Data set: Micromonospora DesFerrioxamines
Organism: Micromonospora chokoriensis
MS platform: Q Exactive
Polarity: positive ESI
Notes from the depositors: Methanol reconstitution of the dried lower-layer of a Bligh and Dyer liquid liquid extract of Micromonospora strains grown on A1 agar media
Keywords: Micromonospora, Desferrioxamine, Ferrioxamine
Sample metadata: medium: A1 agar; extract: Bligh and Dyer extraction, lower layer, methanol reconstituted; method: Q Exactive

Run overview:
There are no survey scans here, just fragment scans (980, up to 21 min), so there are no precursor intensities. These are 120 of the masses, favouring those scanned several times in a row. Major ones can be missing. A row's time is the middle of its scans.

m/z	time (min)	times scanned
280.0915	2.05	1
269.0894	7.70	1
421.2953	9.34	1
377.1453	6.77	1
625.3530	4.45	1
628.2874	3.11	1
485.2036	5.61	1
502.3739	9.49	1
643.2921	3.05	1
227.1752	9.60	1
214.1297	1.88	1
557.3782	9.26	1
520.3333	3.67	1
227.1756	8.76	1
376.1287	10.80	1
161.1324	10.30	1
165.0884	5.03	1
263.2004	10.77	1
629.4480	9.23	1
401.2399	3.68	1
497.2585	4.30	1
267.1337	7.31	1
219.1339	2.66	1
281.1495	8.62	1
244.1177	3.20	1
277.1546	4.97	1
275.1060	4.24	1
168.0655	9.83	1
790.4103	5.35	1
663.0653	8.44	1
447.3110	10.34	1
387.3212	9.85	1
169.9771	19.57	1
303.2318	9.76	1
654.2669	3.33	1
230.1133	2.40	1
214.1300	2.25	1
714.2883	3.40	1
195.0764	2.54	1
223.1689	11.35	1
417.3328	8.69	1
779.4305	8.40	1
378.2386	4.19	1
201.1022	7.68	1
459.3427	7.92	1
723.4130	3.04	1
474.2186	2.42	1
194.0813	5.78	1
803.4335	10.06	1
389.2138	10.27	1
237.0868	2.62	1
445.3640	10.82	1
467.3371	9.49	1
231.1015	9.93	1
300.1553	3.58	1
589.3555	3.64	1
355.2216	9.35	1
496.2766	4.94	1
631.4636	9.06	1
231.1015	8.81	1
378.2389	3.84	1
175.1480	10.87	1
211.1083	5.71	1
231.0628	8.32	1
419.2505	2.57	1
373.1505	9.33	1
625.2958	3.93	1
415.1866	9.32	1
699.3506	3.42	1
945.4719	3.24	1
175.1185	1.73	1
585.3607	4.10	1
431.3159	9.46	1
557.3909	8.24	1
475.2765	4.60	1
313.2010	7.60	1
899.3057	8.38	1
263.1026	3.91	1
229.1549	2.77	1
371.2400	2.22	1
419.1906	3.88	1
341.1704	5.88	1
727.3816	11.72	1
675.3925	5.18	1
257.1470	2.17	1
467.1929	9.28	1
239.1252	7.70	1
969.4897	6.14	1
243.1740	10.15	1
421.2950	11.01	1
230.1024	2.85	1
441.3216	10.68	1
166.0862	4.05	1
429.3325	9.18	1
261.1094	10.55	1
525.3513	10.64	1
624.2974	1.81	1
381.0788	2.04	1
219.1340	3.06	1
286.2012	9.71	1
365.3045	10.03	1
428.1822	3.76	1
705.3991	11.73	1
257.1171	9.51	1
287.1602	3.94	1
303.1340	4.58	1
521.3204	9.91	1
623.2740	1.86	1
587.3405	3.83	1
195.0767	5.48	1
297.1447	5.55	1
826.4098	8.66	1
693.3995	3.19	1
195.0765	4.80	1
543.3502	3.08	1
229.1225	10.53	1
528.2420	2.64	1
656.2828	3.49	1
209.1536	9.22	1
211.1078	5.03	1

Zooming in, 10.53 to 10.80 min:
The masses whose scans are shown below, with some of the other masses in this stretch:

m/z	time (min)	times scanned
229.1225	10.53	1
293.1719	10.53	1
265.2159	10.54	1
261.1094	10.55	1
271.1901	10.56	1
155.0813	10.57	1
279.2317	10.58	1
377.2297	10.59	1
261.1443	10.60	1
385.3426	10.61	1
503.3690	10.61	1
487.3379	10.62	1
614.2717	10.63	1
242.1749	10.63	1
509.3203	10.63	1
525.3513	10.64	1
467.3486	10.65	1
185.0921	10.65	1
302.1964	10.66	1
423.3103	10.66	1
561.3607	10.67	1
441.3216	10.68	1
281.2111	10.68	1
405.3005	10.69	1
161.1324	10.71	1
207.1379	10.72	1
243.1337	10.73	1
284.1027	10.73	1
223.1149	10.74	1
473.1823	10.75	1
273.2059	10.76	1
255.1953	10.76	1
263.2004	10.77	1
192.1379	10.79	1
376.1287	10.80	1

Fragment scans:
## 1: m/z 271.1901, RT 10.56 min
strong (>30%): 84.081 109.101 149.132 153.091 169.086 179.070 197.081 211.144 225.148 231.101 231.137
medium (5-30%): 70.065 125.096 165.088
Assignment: Precursor loses C2H6O to 225.148. Fragments with one fitting formula: 149.132 C11H17+, 125.096 C8H13O+, 109.101 C8H13+, 84.081 C5H10N+, 70.065 C4H8N+.

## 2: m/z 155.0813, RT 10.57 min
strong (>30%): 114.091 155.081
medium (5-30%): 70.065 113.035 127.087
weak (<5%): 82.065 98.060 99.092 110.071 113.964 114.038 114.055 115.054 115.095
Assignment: Ion formula C7H11N2O2+; adduct and structure open. Estimated probability 0.96. Class: Carboxylic acids and derivatives.
Peak formulas, by exact mass:
- 70.065 C4H8N+ (loss of C3H3NO2)
- 82.065 C5H8N+ (loss of C2H3NO2)
- 99.092 C5H11N2+ (loss of C2O2)
- 113.035 C4H5N2O2+ (loss of C3H6)
- 127.087 C6H11N2O+ (loss of CO)
- 155.081 precursor

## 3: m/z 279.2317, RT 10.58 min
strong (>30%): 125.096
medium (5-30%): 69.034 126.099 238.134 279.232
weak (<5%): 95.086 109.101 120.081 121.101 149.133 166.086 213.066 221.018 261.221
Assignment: Ion formula C18H31O2+; adduct and structure open. Estimated probability 1.00.
Peak formulas, by exact mass:
- 69.034 C4H5O+
- 109.101 C8H13+ (loss of C10H18O2)
- 125.096 C8H13O+ (loss of C10H18O)
- 279.232 precursor

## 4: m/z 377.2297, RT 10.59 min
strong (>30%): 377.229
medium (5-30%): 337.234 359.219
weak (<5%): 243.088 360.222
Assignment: Likely formula C20H34O5 ([M+Na]+, ion C20H34NaO5+). Estimated probability 0.78.
Peak formulas, by exact mass:
- 359.219 C20H32NaO4+ (loss of H2O)
- 377.229 precursor
Candidates for C20H34O5 [M+Na]+, with the chance of each:
- 41% dinoprost, CCCCCC(O)C=CC1C(O)CC(O)C1CC=CCCCC(=O)O
- 10% alprostadil, CCCCCC(O)C=CC1C(O)CC(=O)C1CCCCCCC(=O)O
- 3% 6-beta-Prostaglandin I1, CCCCCC(O)C=CC1C(O)CC2OC(CCCCC(=O)O)CC21
- 46% other

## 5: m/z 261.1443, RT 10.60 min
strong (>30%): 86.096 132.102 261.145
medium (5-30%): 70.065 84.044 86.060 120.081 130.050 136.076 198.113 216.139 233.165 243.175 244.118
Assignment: Formula C11H20N2O5, ion [M+H]+. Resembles gamma-Glutamylleucine (OC(=O)C(CC(C)C)NC(=O)CCC(N)C(=O)O) but not peak for peak; possibly an isomer.
Peak formulas, by exact mass:
- 84.044 C4H6NO+ (loss of C7H15NO4)
- 86.060 C4H8NO+ (loss of C7H13NO4)
- 86.096 C5H12N+ (loss of C6H9NO5)
- 130.050 C5H8NO3+ (loss of C6H13NO2)
- 132.102 C6H14NO2+ (loss of C5H7NO3)
- 198.113 C10H16NO3+ (loss of CH5NO2)
- 244.118 C11H18NO5+ (loss of NH3)
- 261.145 precursor

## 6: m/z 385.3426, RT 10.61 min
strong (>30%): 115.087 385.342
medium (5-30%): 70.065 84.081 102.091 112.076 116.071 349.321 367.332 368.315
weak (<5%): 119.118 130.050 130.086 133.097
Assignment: Ion formula C22H45N2O3+; adduct and structure open. Estimated probability 1.00. Class: Carboxylic acids and derivatives.
Peak formulas, by exact mass:
- 70.065 C4H8N+
- 84.081 C5H10N+
- 102.091 C5H12NO+
- 112.076 C6H10NO+
- 115.087 C5H11N2O+
- 116.071 C5H10NO2+
- 119.118 C5H15N2O+
- 133.097 C5H13N2O2+
- 349.321 C22H41N2O+ (loss of 2 H2O)
- 367.332 C22H43N2O2+ (loss of H2O)
- 368.315 C22H42NO3+ (loss of NH3)
- 385.342 precursor

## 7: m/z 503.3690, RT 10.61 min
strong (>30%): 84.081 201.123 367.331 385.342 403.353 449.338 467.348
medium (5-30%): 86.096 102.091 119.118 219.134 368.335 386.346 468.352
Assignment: Ion formula probably C26H51N2O7+. Estimated probability 0.59.
Peak formulas, by exact mass:
- 84.081 C5H10N+
- 86.096 C5H12N+
- 102.091 C5H12NO+
- 119.118 C5H15N2O+
- 201.123 C9H17N2O3+
- 219.134 C9H19N2O4+
- 367.331 C22H43N2O2+ (loss of C4H8O5)
- 385.342 C22H45N2O3+ (loss of C4H6O4)
- 403.353 C22H47N2O4+ (loss of C4H4O3)
- 449.338 C26H45N2O4+ (loss of 3 H2O)
- 467.348 C26H47N2O5+ (loss of 2 H2O)

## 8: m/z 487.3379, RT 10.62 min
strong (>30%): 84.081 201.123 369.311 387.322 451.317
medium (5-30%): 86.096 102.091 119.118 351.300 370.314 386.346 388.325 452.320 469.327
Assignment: Ion formula probably C25H47N2O7+. Estimated probability 0.73.
Peak formulas, by exact mass:
- 84.081 C5H10N+
- 86.096 C5H12N+
- 102.091 C5H12NO+
- 119.118 C5H15N2O+
- 201.123 C9H17N2O3+
- 351.300 C21H39N2O2+ (loss of C4H8O5)
- 369.311 C21H41N2O3+ (loss of C4H6O4)
- 387.322 C21H43N2O4+ (loss of C4H4O3)
- 451.317 C25H43N2O5+ (loss of 2 H2O)
- 469.327 C25H45N2O6+ (loss of H2O)

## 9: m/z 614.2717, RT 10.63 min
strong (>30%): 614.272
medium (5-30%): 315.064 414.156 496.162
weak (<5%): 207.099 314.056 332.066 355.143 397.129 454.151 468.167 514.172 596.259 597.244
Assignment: Precursor loses NH3 to 597.244.

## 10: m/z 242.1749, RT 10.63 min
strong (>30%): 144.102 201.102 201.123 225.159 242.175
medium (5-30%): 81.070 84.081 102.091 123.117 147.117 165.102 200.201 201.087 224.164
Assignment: Ion formula probably C13H24NO3+.

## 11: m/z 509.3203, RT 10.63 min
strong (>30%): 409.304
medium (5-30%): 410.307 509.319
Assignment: Ion formula probably C25H46N2NaO7+. This ion alone may not settle the call. Estimated probability 0.71.
Peak formulas, by exact mass:
- 409.304 C21H42N2NaO4+ (loss of C4H4O3)
- 509.319 precursor

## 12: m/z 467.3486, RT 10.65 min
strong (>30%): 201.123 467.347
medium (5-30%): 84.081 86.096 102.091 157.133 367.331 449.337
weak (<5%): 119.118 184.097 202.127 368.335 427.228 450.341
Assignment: Precursor loses H2O to 449.337. Candidate ion formulas, none certain: C26H47N2O5+, score 0.89. Top candidate: [M+H]+ of C26H46N2O5. Under C26H47N2O5+: assigned product ions: 449.337 C26H45N2O4+, 367.331 C22H43N2O2+, 201.123 C9H17N2O3+, 157.133 C8H17N2O+, 102.091 C5H12NO+, 86.096 C5H12N+, 84.081 C5H10N+.

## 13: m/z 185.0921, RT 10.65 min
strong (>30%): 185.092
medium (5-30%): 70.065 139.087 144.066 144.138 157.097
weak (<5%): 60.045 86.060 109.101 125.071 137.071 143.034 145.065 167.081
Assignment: Ion formula C8H13N2O3+; adduct and structure open. Estimated probability 1.00.
Peak formulas, by exact mass:
- 60.045 C2H6NO+ (loss of C6H7NO2)
- 70.065 C4H8N+ (loss of C4H5NO3)
- 86.060 C4H8NO+ (loss of C4H5NO2)
- 125.071 C6H9N2O+ (loss of C2H4O2)
- 137.071 C7H9N2O+ (loss of CH4O2)
- 139.087 C7H11N2O+ (loss of CH2O2)
- 144.066 C6H10NO3+ (loss of C2H3N)
- 157.097 C7H13N2O2+ (loss of CO)
- 167.081 C8H11N2O2+ (loss of H2O)
- 185.092 precursor

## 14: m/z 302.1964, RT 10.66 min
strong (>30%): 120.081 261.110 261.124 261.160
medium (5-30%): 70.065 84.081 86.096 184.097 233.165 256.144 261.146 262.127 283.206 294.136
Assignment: Fragments with one fitting formula: 86.096 C5H12N+, 84.081 C5H10N+, 70.065 C4H8N+.

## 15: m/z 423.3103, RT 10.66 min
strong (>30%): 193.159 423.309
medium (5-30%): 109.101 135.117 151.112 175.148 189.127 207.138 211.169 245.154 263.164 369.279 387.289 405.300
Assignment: Ion formula C25H43O5+; adduct and structure open. Estimated probability 0.98.
Peak formulas, by exact mass:
- 109.101 C8H13+
- 135.117 C10H15+
- 151.112 C10H15O+
- 175.148 C13H19+
- 189.127 C13H17O+
- 193.159 C13H21O+
- 207.138 C13H19O2+
- 211.169 C13H23O2+
- 263.164 C16H23O3+ (loss of C9H20O2)
- 369.279 C25H37O2+ (loss of 3 H2O)
- 387.289 C25H39O3+ (loss of 2 H2O)
- 405.300 C25H41O4+ (loss of H2O)
- 423.309 precursor

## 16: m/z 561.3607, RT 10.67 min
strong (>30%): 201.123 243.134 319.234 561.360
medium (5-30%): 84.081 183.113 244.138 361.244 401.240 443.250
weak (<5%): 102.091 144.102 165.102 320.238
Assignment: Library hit: deferoxamine; C25H48N6O8; [M+H]+; C(CCCCN(O)C(C)=O)NC(=O)CCC(=O)N(O)CCCCCNC(=O)CCC(=O)N(O)CCCCCN.
Peak formulas, by exact mass:
- 84.081 C5H10N+
- 102.091 C5H12NO+
- 144.102 C7H14NO2+ (*CCCCCN(O)C(C)=O)
- 165.102 C9H13N2O+
- 183.113 C9H15N2O2+
- 201.123 C9H17N2O3+
- 243.134 C11H19N2O4+ (*C(=O)CCC(=O)NCCCCCN(O)C(C)=O)
- 319.234 C14H31N4O4+ (*N(O)CCCCCNC(=O)CCC(=O)N(O)CCCCCN)
- 361.244 C16H33N4O5+
- 401.240 C18H33N4O6+ (loss of C7H16N2O2)
- 443.250 C20H35N4O7+ (loss of C5H14N2O)
- 561.360 precursor

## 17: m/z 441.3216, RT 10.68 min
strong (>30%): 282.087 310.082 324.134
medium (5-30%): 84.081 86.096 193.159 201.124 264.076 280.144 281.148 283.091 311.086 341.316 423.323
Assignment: Ion formula probably C25H45O6+. This ion alone may not settle the call. Much of the strong signal is not assigned to this ion.

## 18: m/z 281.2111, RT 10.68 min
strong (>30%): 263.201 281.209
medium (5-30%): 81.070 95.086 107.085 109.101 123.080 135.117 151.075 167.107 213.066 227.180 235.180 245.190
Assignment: Ion formula C17H29O3+; adduct and structure open. Estimated probability 1.00.
Peak formulas, by exact mass:
- 81.070 C6H9+
- 95.086 C7H11+ (loss of C10H18O3)
- 107.085 C8H11+ (loss of C9H18O3)
- 109.101 C8H13+ (loss of C9H16O3)
- 123.080 C8H11O+ (loss of C9H18O2)
- 135.117 C10H15+ (loss of C7H14O3)
- 151.075 C9H11O2+ (loss of C8H18O)
- 167.107 C10H15O2+ (loss of C7H14O)
- 227.180 C17H23+ (loss of 3 H2O)
- 245.190 C17H25O+ (loss of 2 H2O)
- 263.201 C17H27O2+ (loss of H2O)
- 281.209 precursor

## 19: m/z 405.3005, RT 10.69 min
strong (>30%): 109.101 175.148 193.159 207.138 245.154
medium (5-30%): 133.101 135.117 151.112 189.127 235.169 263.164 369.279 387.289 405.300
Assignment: Ion formula probably C25H41O4+. Estimated probability 0.82.
Peak formulas, by exact mass:
- 109.101 C8H13+
- 133.101 C10H13+
- 135.117 C10H15+
- 151.112 C10H15O+
- 175.148 C13H19+
- 189.127 C13H17O+
- 193.159 C13H21O+
- 207.138 C13H19O2+ (loss of C12H22O2)
- 235.169 C15H23O2+ (loss of C10H18O2)
- 245.154 C16H21O2+ (loss of C9H20O2)
- 263.164 C16H23O3+ (loss of C9H18O)
- 369.279 C25H37O2+ (loss of 2 H2O)
- 387.289 C25H39O3+ (loss of H2O)
- 405.300 precursor

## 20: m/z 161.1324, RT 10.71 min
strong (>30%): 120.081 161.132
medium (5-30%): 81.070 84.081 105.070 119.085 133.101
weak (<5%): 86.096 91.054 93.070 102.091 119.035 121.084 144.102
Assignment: Precursor loses C2H4 to 133.101, C3H6 to 119.085, C4H8 to 105.070, C5H8 to 93.070. Fragments with one fitting formula: 133.101 C10H13+, 119.085 C9H11+, 105.070 C8H9+, 93.070 C7H9+, 91.054 C7H7+, 81.070 C6H9+.

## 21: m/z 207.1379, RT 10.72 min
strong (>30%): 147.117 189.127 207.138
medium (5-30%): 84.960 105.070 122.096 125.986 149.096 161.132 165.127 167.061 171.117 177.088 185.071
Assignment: Precursor loses H2O to 189.127, 2 H2O to 171.117, C2H2O to 165.127, C2H4O2 to 147.117. Fragments with one fitting formula: 165.127 C11H17O+, 161.132 C12H17+, 149.096 C10H13O+, 147.117 C11H15+, 105.070 C8H9+.

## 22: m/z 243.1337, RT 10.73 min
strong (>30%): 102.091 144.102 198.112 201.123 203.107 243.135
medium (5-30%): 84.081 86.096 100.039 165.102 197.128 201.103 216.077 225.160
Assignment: Ion formula C11H19N2O4+; adduct and structure open. Estimated probability 1.00.
Peak formulas, by exact mass:
- 84.081 C5H10N+ (loss of C6H9NO4)
- 86.096 C5H12N+ (loss of C6H7NO4)
- 100.039 C4H6NO2+ (loss of C7H13NO2)
- 102.091 C5H12NO+ (loss of C6H7NO3)
- 144.102 C7H14NO2+ (loss of C4H5NO2)
- 165.102 C9H13N2O+ (loss of C2H6O3)
- 197.128 C10H17N2O2+ (loss of CH2O2)
- 198.112 C10H16NO3+ (loss of CH3NO)
- 201.123 C9H17N2O3+ (loss of C2H2O)
- 243.135 precursor

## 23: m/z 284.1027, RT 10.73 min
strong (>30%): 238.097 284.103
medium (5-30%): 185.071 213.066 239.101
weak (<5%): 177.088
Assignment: Likely formula C15H13N3O3 ([M+H]+, ion C15H14N3O3+). Estimated probability 0.98.
Peak formulas, by exact mass:
- 185.071 C11H9N2O+ (loss of C4H5NO2)
- 213.066 C12H9N2O2+ (loss of C3H5NO)
- 238.097 C14H12N3O+ (loss of CH2O2)
- 284.103 precursor
Candidates for C15H13N3O3 [M+H]+, with the chance of each:
- 29% 2-(9H-pyrido[3,4-b]indole-3-carbonylamino)propanoic acid, CC(NC(=O)c1cc2c(cn1)[nH]c1ccccc12)C(=O)O
- 15% CC(NC(=O)c1nccc2c1[nH]c1ccccc12)C(=O)O (in silico)
- 56% other

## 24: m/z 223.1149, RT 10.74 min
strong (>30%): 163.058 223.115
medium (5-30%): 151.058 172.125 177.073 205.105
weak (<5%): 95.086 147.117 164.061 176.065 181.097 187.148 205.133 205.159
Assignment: Ion formula C13H19OS+; adduct and structure open. Estimated probability 1.00.
Peak formulas, by exact mass:
- 151.058 C9H11S+ (loss of C4H8O)
- 163.058 C10H11S+ (loss of C3H8O)
- 172.125 C13H16+•
- 177.073 C11H13S+ (loss of C2H6O)
- 205.105 C13H17S+ (loss of H2O)
- 223.115 precursor

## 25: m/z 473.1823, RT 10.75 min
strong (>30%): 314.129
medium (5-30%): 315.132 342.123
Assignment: Likely formula C26H24N4O5 ([M+H]+, ion C26H25N4O5+). Estimated probability 0.96.
Peak formulas, by exact mass:
- 314.129 C20H16N3O+ (loss of C6H9NO4)
- 342.123 C21H16N3O2+ (loss of C5H9NO3)

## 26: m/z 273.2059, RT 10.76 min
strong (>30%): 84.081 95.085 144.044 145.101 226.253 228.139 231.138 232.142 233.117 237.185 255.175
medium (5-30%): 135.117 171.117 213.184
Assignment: Precursor loses 2 H2O to 237.185, C2H4O2 to 213.184. Fragments with one fitting formula: 95.085 C7H11+, 84.081 C5H10N+.

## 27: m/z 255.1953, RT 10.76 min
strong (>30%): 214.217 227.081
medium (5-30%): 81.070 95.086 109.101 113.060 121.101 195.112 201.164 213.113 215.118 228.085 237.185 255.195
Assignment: Ion formula C15H27O3+; adduct and structure open.

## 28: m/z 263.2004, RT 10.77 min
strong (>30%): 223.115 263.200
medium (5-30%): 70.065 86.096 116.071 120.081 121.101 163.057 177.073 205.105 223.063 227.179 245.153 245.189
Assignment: Precursor loses H2O to 245.189, 2 H2O to 227.179. Fragments with one fitting formula: 121.101 C9H13+, 86.096 C5H12N+, 70.065 C4H8N+.

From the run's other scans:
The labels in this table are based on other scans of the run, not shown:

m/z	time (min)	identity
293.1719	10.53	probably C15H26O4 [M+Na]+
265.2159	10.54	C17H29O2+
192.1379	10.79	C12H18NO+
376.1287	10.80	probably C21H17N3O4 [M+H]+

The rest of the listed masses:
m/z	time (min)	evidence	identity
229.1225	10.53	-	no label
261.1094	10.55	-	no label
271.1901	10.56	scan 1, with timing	probably [M+H]+ of the molecule that gives 293.1719 (C15H26O4)
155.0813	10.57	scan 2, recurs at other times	C7H11N2O2+ (perhaps background, or a peak's tail)
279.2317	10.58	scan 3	C18H31O2+
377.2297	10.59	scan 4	probably C20H34O5 [M+Na]+
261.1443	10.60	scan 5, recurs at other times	tentatively gamma-Glutamylleucine or an isomer, C11H20N2O5 [M+H]+ (perhaps background, or a peak's tail)
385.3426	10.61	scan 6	C22H45N2O3+
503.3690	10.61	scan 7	tentatively C26H51N2O7+
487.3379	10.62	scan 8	tentatively C25H47N2O7+
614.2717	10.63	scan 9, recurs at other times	no label (perhaps background, or a peak's tail)
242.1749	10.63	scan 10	tentatively C13H24NO3+
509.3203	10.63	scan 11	tentatively C25H46N2NaO7+
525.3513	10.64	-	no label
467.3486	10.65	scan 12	no label
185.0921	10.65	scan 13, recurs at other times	C8H13N2O3+ (perhaps background, or a peak's tail)
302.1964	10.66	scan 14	no label
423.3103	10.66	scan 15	C25H43O5+
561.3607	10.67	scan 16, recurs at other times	putatively deferoxamine, C25H48N6O8 [M+H]+ (perhaps background, or a peak's tail)
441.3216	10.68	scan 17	tentatively C25H45O6+ (the spectrum may be mixed)
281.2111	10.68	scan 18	C17H29O3+
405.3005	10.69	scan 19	tentatively C25H41O4+
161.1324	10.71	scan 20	no label
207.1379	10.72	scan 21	no label
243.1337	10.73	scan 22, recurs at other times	C11H19N2O4+ (perhaps background, or a peak's tail)
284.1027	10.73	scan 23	probably C15H13N3O3 [M+H]+
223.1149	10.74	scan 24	C13H19OS+
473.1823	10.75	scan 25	probably C26H24N4O5 [M+H]+
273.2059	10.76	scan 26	no label
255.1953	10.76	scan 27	probably C15H27O3+
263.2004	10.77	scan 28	no label

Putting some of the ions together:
- At 10.53 min, 2 masses probably come from one molecule, C15H26O4: 293.1719 [M+Na]+ and 271.1901 [M+H]+.